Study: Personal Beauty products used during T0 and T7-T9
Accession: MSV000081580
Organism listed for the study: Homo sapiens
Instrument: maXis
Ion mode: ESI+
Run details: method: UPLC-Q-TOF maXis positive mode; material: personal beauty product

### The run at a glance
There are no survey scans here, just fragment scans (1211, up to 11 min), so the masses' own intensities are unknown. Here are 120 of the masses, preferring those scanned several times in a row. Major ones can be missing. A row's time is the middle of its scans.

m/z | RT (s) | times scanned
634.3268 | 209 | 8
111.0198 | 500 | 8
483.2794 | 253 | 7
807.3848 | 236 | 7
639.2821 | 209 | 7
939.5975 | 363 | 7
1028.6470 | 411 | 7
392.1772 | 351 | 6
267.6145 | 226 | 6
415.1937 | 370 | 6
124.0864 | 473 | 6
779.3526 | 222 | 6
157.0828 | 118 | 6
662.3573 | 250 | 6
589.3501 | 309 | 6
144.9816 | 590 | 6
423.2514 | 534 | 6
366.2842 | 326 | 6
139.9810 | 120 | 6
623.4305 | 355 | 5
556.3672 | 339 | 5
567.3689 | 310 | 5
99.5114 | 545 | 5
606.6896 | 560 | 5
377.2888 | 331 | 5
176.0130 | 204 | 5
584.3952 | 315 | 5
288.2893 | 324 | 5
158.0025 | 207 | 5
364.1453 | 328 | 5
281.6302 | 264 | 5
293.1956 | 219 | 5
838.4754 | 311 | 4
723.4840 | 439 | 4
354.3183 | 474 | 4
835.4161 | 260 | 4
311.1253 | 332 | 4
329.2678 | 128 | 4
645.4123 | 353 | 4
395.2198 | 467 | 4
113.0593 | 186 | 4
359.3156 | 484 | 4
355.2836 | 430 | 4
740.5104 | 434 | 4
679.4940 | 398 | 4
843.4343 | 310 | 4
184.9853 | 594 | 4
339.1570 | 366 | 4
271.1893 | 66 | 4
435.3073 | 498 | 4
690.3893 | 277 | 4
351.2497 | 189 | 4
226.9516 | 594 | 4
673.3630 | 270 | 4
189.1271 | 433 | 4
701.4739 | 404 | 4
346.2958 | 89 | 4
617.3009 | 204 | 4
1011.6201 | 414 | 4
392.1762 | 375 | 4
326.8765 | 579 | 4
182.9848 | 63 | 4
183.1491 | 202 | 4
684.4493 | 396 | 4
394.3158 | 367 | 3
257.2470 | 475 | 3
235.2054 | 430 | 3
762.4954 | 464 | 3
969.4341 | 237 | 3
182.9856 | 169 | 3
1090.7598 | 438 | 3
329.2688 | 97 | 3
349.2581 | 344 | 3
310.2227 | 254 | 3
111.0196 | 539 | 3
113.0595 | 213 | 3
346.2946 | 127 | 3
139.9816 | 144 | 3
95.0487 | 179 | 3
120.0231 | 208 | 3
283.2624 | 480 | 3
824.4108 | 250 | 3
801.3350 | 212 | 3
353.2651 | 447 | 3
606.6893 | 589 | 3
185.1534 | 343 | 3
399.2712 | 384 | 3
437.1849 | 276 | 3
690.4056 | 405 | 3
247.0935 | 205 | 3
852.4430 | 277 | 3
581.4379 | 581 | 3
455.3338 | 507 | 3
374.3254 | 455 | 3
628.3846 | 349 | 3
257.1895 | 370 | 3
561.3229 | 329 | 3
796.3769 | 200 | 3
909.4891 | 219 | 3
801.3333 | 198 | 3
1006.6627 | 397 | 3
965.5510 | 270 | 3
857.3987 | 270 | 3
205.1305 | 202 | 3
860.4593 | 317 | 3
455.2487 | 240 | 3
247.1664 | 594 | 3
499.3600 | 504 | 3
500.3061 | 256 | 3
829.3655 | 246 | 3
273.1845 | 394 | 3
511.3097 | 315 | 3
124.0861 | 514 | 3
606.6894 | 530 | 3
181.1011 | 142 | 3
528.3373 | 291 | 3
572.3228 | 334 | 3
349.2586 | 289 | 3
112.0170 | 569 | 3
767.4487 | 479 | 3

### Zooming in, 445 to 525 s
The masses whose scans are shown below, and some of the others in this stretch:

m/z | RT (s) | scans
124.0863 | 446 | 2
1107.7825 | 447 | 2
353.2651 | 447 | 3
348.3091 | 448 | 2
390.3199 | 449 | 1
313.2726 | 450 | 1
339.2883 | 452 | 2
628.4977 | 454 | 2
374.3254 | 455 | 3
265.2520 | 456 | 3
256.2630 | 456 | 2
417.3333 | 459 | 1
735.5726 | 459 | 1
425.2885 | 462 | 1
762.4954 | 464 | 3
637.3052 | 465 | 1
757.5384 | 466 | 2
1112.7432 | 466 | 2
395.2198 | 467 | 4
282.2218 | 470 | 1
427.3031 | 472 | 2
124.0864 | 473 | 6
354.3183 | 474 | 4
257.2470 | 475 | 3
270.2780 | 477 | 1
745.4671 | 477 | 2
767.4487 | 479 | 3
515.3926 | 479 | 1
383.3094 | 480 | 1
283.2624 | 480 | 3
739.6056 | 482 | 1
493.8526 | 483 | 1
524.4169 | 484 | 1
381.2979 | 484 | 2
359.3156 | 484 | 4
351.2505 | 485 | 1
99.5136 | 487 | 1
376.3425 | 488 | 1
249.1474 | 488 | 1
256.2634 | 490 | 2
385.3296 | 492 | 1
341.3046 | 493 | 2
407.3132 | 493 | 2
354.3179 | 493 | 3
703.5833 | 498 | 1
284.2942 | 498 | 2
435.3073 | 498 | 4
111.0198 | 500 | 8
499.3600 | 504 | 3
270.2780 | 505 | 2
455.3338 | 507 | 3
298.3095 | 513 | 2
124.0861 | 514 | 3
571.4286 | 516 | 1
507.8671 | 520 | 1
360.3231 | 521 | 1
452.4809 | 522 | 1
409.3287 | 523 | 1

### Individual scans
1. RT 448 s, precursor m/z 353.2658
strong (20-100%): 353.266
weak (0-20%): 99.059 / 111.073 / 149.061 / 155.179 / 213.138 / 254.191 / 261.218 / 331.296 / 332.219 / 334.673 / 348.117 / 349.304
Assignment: The ion is C19H38NaO4+. Another ion of the same compound would help confirm this.

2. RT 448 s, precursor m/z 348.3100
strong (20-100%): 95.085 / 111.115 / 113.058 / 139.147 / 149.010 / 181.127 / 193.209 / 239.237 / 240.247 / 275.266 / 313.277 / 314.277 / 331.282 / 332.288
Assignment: Tentative composition C19H42NO4+.

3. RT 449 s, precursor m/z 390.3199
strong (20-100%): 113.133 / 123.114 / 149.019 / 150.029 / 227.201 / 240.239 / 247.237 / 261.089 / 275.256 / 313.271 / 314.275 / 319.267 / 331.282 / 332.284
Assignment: Fragments with one fitting formula: 113.133 C8H17+.

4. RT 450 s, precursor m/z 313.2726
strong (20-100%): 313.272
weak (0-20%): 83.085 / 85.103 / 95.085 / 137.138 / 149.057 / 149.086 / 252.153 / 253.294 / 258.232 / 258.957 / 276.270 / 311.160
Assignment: Tentative composition C19H37O3+. This spectrum alone may not be enough to confirm it.

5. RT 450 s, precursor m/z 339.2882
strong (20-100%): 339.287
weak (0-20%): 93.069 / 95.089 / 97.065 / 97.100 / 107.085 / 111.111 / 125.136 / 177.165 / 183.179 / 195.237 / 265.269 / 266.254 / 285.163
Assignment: Tentative composition C21H39O3+. May be an in-source fragment.

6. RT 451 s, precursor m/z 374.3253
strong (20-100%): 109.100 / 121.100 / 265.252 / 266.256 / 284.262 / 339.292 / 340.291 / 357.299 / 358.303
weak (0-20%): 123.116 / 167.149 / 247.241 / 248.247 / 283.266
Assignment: Likely the lipid MG 18:1 (C21H40O4, [M+NH4]+).

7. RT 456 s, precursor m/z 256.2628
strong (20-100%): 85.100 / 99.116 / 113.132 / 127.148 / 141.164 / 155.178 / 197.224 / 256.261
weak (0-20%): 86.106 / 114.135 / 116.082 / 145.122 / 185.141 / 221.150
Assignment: The ion is C16H34NO+. Estimated probability 1.00.
Annotated peaks:
- 85.100: C6H13+
- 99.116: C7H15+
- 113.132: C8H17+
- 127.148: C9H19+
- 141.164: C10H21+
- 155.178: C11H23+
- 256.261: C16H34NO+ (precursor)

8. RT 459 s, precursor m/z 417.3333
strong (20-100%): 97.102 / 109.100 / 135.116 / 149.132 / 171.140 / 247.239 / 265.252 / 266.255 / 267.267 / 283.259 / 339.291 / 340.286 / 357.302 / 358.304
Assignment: Fragments with one fitting formula: 97.102 C7H13+. Tentative formulas, best first: C22H45N2O5+ 0.43.

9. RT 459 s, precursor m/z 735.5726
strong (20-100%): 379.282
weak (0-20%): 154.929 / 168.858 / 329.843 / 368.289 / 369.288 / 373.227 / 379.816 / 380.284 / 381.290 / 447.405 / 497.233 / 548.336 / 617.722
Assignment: Elutes with scan 6, and the two masses fit one molecule, C21H40O4, as [M+NH4]+ there and [2M+Na]+ here. Likely the lipid MG 18:1 (C21H40O4, [2M+Na]+). Another ion of the same compound would help confirm this. Estimated probability 0.85.

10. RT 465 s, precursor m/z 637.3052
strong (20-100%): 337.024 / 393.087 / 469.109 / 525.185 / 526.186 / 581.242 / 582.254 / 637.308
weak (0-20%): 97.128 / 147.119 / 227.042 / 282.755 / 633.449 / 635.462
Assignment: Mass differences fit C4H8 to 581.242. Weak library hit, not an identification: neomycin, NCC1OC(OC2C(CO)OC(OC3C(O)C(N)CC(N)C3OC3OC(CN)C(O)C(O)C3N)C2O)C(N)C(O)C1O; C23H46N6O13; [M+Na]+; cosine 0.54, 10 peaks.

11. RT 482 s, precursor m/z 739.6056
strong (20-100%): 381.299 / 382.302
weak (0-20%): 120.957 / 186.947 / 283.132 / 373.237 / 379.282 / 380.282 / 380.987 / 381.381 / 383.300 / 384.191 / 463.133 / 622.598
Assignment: The ion is C42H84NaO8+. Estimated probability 0.95. Likely class: Glycerolipids.

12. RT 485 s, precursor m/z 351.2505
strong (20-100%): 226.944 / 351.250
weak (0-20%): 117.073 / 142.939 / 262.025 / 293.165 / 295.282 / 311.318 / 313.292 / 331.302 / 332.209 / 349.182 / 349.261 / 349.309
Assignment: The ion is C19H36NaO4+. Another ion of the same compound would help confirm this. Some main peaks are unassigned, so the spectrum may be mixed.

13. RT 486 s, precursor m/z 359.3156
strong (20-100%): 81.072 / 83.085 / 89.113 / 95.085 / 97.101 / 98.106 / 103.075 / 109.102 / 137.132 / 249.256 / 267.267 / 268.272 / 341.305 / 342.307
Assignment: The ion is C21H43O4+. Estimated probability 0.99.
Annotated peaks:
- 83.085: C6H11+
- 95.085: C7H11+
- 97.101: C7H13+
- 103.075: C5H11O2+
- 109.102: C8H13+
- 137.132: C10H17+
- 249.256: C18H33+
- 267.267: C18H35O+
- 341.305: C21H41O3+

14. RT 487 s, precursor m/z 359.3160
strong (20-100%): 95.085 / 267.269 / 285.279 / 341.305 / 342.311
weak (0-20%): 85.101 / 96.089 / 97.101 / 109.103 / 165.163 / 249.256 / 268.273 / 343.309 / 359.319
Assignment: The ion is C21H43O4+. Estimated probability 1.00. Likely class: Glycerolipids.
Annotated peaks:
- 85.101: C6H13+
- 95.085: C7H11+
- 97.101: C7H13+
- 109.103: C8H13+
- 165.163: C12H21+
- 249.256: C18H33+
- 267.269: C18H35O+
- 285.279: C18H37O2+
- 341.305: C21H41O3+
- 359.319: C21H43O4+ (precursor)

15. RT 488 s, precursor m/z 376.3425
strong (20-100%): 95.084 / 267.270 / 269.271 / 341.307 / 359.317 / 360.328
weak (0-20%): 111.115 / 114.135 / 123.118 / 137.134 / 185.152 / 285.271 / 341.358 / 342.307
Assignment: Tentative composition C21H46NO4+. Estimated probability 0.80.
Annotated peaks:
- 95.084: C7H11+
- 123.118: C9H15+
- 185.152: C11H21O2+
- 267.270: C18H35O+
- 341.307: C21H41O3+
- 359.317: C21H43O4+

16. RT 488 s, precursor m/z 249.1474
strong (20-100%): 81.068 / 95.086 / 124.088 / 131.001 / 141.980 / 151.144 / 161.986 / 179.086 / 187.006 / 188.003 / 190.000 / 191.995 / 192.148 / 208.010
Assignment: Tentative composition C13H22NaO3+. Another ion of the same compound would help confirm this. Some main peaks are unassigned, so the spectrum may be mixed.

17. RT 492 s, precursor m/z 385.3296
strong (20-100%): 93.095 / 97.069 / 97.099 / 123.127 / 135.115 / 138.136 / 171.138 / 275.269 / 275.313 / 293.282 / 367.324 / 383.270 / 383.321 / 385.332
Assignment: Tentatively the lipid MG 20:1 (C23H44O4, [M+H]+). Some main peaks are unassigned, so the spectrum may be mixed.

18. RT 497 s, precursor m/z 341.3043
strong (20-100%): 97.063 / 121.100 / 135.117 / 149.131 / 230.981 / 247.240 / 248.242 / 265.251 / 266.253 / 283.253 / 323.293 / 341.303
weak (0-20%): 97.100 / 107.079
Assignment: The ion is C21H41O3+. Estimated probability 1.00. Likely class: Fatty Acyls.
Annotated peaks:
- 97.063: C6H9O+
- 97.100: C7H13+
- 121.100: C9H13+
- 135.117: C10H15+
- 149.131: C11H17+
- 247.240: C18H31+
- 265.251: C18H33O+
- 323.293: C21H39O2+
- 341.303: C21H41O3+ (precursor)

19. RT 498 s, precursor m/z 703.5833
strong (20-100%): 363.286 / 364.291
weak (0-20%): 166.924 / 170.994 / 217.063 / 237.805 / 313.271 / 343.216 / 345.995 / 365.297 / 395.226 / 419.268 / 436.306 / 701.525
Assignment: Tentative composition C44H79O6+. Estimated probability 0.75.
Annotated peaks:
- 313.271: C19H37O3+
- 363.286: C23H39O3+

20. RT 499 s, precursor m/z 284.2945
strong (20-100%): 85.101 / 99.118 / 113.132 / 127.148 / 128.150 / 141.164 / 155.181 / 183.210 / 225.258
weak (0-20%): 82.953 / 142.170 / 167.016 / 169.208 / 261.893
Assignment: The ion is C18H38NO+. Estimated probability 0.99.
Annotated peaks:
- 85.101: C6H13+
- 99.118: C7H15+
- 113.132: C8H17+
- 127.148: C9H19+
- 141.164: C10H21+
- 183.210: C13H27+
- 225.258: C16H33+

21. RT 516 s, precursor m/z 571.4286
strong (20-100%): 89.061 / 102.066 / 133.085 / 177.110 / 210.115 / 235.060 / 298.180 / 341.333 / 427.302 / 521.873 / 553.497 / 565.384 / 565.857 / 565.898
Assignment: Fragments with one fitting formula: 89.061 C4H9O2+. Commonly read as 89.061 (polyethylene glycol unit), though other structures fit.

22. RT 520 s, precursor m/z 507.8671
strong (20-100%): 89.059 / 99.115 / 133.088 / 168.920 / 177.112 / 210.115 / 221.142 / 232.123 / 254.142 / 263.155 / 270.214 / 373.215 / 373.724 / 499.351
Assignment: Fragments with one fitting formula: 89.059 C4H9O2+. Commonly read as 89.059 (polyethylene glycol unit), though other structures fit.

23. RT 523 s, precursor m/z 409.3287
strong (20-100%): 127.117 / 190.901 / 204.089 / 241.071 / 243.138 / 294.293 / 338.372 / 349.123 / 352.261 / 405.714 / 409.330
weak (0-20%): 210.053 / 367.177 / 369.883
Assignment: The ion is C23H46NaO4+. Another ion of the same compound would help confirm this. Some main peaks are unassigned, so the spectrum may be mixed.

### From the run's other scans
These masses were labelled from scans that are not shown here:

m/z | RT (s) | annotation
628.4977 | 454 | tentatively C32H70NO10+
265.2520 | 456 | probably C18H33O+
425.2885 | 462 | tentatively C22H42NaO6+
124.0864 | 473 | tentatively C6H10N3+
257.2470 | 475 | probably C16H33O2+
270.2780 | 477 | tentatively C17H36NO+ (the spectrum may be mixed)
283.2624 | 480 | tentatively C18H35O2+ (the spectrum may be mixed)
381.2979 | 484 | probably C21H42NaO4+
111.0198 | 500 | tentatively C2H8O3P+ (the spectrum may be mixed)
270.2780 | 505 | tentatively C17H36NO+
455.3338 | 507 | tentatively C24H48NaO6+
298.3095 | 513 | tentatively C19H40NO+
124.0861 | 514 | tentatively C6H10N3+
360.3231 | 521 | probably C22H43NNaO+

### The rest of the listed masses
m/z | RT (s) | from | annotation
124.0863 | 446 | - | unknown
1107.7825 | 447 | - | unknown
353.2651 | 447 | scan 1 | probably C19H38NaO4+
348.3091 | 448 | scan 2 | tentatively C19H42NO4+
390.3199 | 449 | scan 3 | unknown
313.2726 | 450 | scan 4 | tentatively C19H37O3+
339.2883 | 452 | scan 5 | tentatively C21H39O3+
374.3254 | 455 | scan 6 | likely MG 18:1, C21H40O4 [M+NH4]+
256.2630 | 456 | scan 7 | C16H34NO+
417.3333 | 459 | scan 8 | unknown
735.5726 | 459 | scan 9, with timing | probably [2M+Na]+ of the molecule that gives 374.3254 (likely MG 18:1)
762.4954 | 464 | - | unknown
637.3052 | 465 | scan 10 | unknown
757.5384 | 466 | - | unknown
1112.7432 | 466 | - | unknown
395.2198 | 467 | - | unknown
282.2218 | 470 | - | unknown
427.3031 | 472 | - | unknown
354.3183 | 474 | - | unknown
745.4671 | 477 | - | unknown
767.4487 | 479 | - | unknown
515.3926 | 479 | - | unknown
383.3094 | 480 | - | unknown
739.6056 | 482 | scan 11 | C42H84NaO8+
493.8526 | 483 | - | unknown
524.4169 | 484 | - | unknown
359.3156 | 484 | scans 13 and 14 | C21H43O4+
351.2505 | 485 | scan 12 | probably C19H36NaO4+ (the spectrum may be mixed)
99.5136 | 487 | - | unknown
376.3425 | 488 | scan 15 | tentatively C21H46NO4+
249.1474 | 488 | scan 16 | tentatively C13H22NaO3+ (the spectrum may be mixed)
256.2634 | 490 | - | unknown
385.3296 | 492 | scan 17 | tentatively MG 20:1, C23H44O4 [M+H]+ (the spectrum may be mixed)
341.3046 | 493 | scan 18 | C21H41O3+
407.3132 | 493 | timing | probably [M+Na]+ of the molecule that gives 385.3296 (tentatively MG 20:1)
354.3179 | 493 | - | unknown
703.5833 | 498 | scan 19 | tentatively C44H79O6+
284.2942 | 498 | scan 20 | C18H38NO+
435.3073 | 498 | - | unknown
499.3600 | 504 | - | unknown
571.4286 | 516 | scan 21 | unknown
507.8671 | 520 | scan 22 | unknown
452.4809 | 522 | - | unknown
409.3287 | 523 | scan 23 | probably C23H46NaO4+ (the spectrum may be mixed)

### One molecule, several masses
- At 455 s, 2 masses probably come from one molecule, likely MG 18:1 (C21H40O4): 374.3254 [M+NH4]+ and 735.5726 [2M+Na]+.
- At 492 s, 2 masses probably come from one molecule, tentatively MG 20:1 (C23H44O4): 385.3296 [M+H]+ and 407.3132 [M+Na]+.